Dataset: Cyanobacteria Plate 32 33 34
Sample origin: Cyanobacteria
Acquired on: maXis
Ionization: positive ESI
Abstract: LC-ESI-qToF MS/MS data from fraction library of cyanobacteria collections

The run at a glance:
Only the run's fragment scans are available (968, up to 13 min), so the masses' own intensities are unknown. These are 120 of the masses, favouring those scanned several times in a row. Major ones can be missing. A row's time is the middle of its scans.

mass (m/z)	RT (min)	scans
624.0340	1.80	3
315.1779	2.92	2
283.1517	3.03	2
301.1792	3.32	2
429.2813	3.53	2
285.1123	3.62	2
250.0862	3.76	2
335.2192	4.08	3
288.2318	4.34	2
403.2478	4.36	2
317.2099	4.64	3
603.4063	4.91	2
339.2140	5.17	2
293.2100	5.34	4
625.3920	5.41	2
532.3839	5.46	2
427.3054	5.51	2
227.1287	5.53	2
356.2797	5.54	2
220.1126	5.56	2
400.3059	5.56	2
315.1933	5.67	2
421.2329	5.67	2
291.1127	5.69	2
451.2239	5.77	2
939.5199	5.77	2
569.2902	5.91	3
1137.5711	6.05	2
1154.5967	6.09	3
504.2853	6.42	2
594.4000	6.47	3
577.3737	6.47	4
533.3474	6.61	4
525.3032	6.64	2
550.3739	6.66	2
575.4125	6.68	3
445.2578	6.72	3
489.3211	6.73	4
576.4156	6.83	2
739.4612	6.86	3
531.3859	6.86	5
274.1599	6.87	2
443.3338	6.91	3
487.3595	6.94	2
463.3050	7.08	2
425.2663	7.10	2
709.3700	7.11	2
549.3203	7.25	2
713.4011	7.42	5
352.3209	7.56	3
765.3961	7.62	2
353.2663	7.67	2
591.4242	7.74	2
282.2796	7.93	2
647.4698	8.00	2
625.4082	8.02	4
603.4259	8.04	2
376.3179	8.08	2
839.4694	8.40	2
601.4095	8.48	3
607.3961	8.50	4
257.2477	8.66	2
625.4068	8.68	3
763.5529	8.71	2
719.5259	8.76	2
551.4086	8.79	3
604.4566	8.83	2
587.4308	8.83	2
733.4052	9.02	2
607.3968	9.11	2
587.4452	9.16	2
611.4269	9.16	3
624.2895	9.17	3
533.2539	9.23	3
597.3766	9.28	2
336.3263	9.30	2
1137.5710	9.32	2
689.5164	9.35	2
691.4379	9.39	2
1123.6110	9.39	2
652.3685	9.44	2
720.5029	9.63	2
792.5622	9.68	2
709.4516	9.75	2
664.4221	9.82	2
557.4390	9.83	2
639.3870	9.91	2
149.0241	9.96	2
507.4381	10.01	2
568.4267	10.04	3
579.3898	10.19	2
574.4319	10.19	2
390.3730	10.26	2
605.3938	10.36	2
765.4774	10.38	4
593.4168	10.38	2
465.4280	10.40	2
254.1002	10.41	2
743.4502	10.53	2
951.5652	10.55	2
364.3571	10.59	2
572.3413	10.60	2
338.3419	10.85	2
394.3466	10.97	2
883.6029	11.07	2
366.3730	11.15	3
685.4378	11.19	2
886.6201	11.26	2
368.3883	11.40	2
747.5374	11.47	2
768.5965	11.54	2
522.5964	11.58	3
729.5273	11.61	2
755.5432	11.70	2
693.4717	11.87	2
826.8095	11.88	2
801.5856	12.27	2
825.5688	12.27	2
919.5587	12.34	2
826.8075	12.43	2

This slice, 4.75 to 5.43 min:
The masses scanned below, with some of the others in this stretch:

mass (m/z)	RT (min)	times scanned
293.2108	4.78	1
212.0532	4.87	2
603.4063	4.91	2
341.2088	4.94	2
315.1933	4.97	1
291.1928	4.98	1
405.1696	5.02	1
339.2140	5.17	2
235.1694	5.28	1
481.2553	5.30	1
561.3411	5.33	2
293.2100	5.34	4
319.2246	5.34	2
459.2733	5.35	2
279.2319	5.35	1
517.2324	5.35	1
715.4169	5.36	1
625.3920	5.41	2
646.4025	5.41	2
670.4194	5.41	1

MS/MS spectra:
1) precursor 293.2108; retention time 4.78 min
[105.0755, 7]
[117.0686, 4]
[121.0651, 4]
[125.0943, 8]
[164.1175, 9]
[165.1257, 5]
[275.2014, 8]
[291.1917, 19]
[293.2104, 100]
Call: Composition C18H29O3+; not identified further. A better scan would help confirm this.

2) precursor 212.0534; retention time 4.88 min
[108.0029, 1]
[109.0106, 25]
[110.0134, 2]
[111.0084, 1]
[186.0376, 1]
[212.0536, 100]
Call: Composition C13H10NS+; not identified further.
Peaks: 109.0106 C6H5S+ | 212.0536 precursor

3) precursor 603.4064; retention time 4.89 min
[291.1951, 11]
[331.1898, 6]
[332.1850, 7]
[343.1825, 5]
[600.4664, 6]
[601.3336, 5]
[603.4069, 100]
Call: Composition C30H60NaO10+; not identified further. This ion alone may not settle the call.

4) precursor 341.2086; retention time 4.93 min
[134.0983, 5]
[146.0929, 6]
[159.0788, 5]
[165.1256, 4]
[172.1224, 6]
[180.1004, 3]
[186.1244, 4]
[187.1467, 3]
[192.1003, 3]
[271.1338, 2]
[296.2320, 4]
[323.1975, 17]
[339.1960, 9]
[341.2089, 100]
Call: Best ion formula, uncertain: C20H30NaO3+. A better scan would help confirm this.
Peaks: 159.0788 C9H12NaO+ | 165.1256 C9H18NaO+ | 323.1975 C20H28NaO2+ loss of H2O | 341.2089 precursor

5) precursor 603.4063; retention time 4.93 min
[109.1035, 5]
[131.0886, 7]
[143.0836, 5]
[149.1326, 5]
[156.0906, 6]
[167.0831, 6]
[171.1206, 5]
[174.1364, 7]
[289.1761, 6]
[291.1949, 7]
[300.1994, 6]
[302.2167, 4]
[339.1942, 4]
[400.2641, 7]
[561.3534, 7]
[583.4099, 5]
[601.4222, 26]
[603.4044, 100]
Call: Best ion formula, uncertain: C30H60NaO10+. This ion alone may not settle the call.

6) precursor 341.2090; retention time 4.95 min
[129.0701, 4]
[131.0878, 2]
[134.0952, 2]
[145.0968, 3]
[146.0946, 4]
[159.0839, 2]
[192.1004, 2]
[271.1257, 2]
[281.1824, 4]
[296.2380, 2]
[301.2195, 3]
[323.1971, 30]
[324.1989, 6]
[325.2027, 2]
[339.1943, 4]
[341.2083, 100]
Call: Best ion formula, uncertain: C20H30NaO3+.
Structure candidates for C20H30O3 [M+Na]+, most likely first: (Ent-7alpha)-7-Hydroxy-8(14),15-pimaradien-19-oic acid, C=CC1(C)C=C2C(O)CC3C(C)(C(=O)O)CCCC3(C)C2CC1, p=0.38 | something else, p=0.62
Peaks: 129.0701 C10H9+ | 323.1971 C20H28NaO2+ loss of H2O | 341.2083 precursor

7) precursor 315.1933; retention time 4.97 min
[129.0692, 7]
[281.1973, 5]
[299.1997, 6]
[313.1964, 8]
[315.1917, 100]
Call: Best ion formula, uncertain: C18H28NaO3+.

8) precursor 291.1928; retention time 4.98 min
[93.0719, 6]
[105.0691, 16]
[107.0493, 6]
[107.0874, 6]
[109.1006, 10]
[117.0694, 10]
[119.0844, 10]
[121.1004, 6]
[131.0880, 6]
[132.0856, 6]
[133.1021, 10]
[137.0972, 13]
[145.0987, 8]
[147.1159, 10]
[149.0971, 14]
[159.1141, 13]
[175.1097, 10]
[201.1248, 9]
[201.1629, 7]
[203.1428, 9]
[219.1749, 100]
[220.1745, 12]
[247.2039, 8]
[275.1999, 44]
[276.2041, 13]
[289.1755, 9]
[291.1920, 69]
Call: Best ion formula, uncertain: C16H28NaO3+. This ion alone may not settle the call.
Peaks: 105.0691 C8H9+ | 107.0493 C7H7O+ | 109.1006 C8H13+ | 117.0694 C9H9+ | 119.0844 C9H11+ | 121.1004 C9H13+ | 133.1021 C10H13+ | 147.1159 C11H15+ | 149.0971 C10H13O+ | 175.1097 C10H16NaO+ | 201.1248 C12H18NaO+ loss of C4H10O2 | 201.1629 C15H21+ | 203.1428 C14H19O+ | 219.1749 C15H23O+ | 247.2039 C15H28NaO+ loss of CO2 | 291.1920 precursor

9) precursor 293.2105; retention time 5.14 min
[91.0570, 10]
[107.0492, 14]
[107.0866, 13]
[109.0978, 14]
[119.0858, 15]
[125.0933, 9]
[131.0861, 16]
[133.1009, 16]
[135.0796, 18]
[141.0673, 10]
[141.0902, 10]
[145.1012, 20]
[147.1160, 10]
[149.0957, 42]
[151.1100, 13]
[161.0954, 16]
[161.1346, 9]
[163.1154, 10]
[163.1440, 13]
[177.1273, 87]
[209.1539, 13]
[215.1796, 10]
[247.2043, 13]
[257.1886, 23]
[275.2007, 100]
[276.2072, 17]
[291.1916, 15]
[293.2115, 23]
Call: Composition C18H29O3+; not identified further.
Peaks: 107.0492 C7H7O+ | 119.0858 C9H11+ | 131.0861 C10H11+ | 133.1009 C10H13+ | 135.0796 C9H11O+ | 141.0902 C8H13O2+ | 145.1012 C11H13+ | 147.1160 C11H15+ | 149.0957 C10H13O+ | 161.0954 C11H13O+ | 177.1273 C12H17O+ | 209.1539 C13H21O2+ loss of C5H8O | 215.1796 C16H23+ loss of C2H6O3 | 247.2043 C17H27O+ loss of CH2O2 | 257.1886 C18H25O+ loss of 2 H2O | 275.2007 C18H27O2+ loss of H2O | 276.2072 C18H28O2+• | 293.2115 precursor

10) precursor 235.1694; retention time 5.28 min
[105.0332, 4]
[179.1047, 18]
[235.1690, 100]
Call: Composition C15H23O2+; not identified further. A better scan would help confirm this.

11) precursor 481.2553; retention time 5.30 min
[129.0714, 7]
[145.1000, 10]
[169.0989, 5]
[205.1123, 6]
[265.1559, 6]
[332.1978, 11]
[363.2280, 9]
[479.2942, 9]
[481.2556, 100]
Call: [M+Na]+ of C27H38O6; best candidate, uncertain: CCCCOCCOCC(O)COc1ccc(C(C)(C)c2ccc(OCC3CO3)cc2)cc1. This ion alone may not settle the call.
Peaks: 145.1000 C11H13+ | 265.1559 C17H22NaO+ | 363.2280 C23H32NaO2+ | 481.2556 precursor

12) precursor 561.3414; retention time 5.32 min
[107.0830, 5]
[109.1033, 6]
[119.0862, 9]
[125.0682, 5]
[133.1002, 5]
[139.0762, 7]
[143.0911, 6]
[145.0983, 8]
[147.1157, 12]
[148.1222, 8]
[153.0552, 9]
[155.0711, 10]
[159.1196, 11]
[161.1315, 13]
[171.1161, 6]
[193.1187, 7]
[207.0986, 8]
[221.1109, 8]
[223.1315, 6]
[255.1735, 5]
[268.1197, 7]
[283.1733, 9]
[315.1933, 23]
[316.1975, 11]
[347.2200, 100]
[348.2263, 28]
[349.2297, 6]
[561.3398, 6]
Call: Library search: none. No formula scored well. Low-mass fragments fit 171.1161 C13H15+, 155.0711 C8H11O3+, 153.0552 C8H9O3+, 139.0762 C8H11O2+, 119.0862 C9H11+.

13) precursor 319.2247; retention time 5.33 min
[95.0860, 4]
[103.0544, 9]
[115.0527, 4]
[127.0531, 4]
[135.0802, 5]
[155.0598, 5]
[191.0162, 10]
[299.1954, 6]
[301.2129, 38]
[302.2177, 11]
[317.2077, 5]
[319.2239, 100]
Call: A weak lead: FA 18:2;O, C18H32O3, [M+Na]+.
Peaks: 95.0860 C7H11+ | 103.0544 C8H7+ | 135.0802 C9H11O+ | 301.2129 C18H30NaO2+ loss of H2O | 319.2239 precursor

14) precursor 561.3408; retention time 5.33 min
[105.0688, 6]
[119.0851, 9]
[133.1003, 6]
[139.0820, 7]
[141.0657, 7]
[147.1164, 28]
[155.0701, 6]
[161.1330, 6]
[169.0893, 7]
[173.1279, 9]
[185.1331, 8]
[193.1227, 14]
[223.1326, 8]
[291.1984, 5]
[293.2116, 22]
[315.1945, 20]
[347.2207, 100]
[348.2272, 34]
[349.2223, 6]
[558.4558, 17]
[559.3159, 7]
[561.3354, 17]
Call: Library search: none. No formula scored well. Low-mass fragments fit 161.1330 C12H17+, 147.1164 C11H15+, 119.0851 C9H11+.

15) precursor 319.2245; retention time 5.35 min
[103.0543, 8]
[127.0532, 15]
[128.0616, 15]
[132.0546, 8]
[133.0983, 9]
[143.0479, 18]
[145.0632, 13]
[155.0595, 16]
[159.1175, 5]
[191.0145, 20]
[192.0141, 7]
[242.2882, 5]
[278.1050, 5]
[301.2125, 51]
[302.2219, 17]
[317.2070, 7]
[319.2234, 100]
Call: Best ion formula, uncertain: C18H32NaO3+. A better scan would help confirm this.

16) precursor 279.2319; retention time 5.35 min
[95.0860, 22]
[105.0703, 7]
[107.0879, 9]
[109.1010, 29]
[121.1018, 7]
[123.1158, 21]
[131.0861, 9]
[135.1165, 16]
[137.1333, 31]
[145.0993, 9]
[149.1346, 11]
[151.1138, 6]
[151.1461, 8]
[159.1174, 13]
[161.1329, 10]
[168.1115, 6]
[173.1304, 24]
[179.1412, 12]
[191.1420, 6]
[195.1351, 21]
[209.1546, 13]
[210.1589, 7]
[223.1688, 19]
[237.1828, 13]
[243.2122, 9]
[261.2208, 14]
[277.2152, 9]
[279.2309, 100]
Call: A weak lead: FA 18:3, C18H30O2, [M+H]+.
Peaks: 95.0860 C7H11+ | 105.0703 C8H9+ | 109.1010 C8H13+ | 121.1018 C9H13+ | 123.1158 C9H15+ | 131.0861 C10H11+ | 135.1165 C10H15+ | 137.1333 C10H17+ | 161.1329 C12H17+ | 191.1420 C13H19O+ loss of C5H12O | 209.1546 C13H21O2+ loss of C5H10 | 223.1688 C14H23O2+ loss of C4H8 | 243.2122 C18H27+ loss of 2 H2O | 261.2208 C18H29O+ loss of H2O | 279.2309 precursor

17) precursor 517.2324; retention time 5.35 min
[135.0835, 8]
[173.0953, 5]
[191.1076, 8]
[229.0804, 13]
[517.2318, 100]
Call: Best ion formula, uncertain: C27H39ClNaO6+. This ion alone may not settle the call.

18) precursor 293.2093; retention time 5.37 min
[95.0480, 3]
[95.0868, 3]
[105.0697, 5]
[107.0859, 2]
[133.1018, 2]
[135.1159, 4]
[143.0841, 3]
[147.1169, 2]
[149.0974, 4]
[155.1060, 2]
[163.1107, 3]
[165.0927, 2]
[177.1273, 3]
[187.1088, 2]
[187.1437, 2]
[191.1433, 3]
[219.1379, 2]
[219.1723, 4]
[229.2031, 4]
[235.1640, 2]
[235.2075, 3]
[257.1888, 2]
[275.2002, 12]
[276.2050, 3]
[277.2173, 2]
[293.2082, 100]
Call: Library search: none. No formula scored well. Precursor loses 2 H2O to 257.1888. Low-mass fragments fit 147.1169 C11H15+, 105.0697 C8H9+.

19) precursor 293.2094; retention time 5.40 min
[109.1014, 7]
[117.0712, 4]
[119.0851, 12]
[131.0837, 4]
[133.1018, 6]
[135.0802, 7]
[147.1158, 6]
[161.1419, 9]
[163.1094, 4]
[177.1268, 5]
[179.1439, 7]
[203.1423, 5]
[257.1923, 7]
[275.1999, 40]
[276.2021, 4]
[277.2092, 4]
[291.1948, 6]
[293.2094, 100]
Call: Best ion formula, uncertain: C18H29O3+.
Peaks: 109.1014 C8H13+ | 119.0851 C9H11+ | 133.1018 C10H13+ | 135.0802 C9H11O+ | 147.1158 C11H15+ | 177.1268 C12H17O+ | 179.1439 C12H19O+ | 203.1423 C14H19O+ loss of C4H10O2 | 275.1999 C18H27O2+ loss of H2O | 293.2094 precursor

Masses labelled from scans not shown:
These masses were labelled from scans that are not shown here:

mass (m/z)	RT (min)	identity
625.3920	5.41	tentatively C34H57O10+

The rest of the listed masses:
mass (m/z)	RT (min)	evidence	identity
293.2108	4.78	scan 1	probably C18H29O3+
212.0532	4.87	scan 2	C13H10NS+
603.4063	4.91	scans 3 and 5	probably C30H60NaO10+
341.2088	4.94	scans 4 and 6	tentatively C20H30NaO3+
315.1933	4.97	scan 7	tentatively C18H28NaO3+
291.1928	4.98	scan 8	tentatively C16H28NaO3+
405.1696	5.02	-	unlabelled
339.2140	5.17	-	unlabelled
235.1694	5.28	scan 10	probably C15H23O2+
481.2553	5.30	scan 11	tentatively CCCCOCCOCC(O)COc1ccc(C(C)(C)c2ccc(OCC3CO3)cc2)cc1, C27H38O6 [M+Na]+, usually a lab contaminant
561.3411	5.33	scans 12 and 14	unlabelled
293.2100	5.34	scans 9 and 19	C18H29O3+
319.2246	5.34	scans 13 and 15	tentatively FA 18:2;O, C18H32O3 [M+Na]+
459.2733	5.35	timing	probably [M+H]+ of the molecule that gives 481.2553 (C27H38O6), usually a lab contaminant
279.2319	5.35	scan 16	tentatively FA 18:3, C18H30O2 [M+H]+
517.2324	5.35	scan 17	tentatively C27H39ClNaO6+
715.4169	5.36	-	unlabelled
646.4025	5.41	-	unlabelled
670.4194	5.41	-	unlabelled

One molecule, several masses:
- At 5.30 min, 2 masses probably come from one molecule, tentatively CCCCOCCOCC(O)COc1ccc(C(C)(C)c2ccc(OCC3CO3)cc2)cc1 (C27H38O6), usually a lab contaminant: 481.2553 [M+Na]+ and 459.2733 [M+H]+.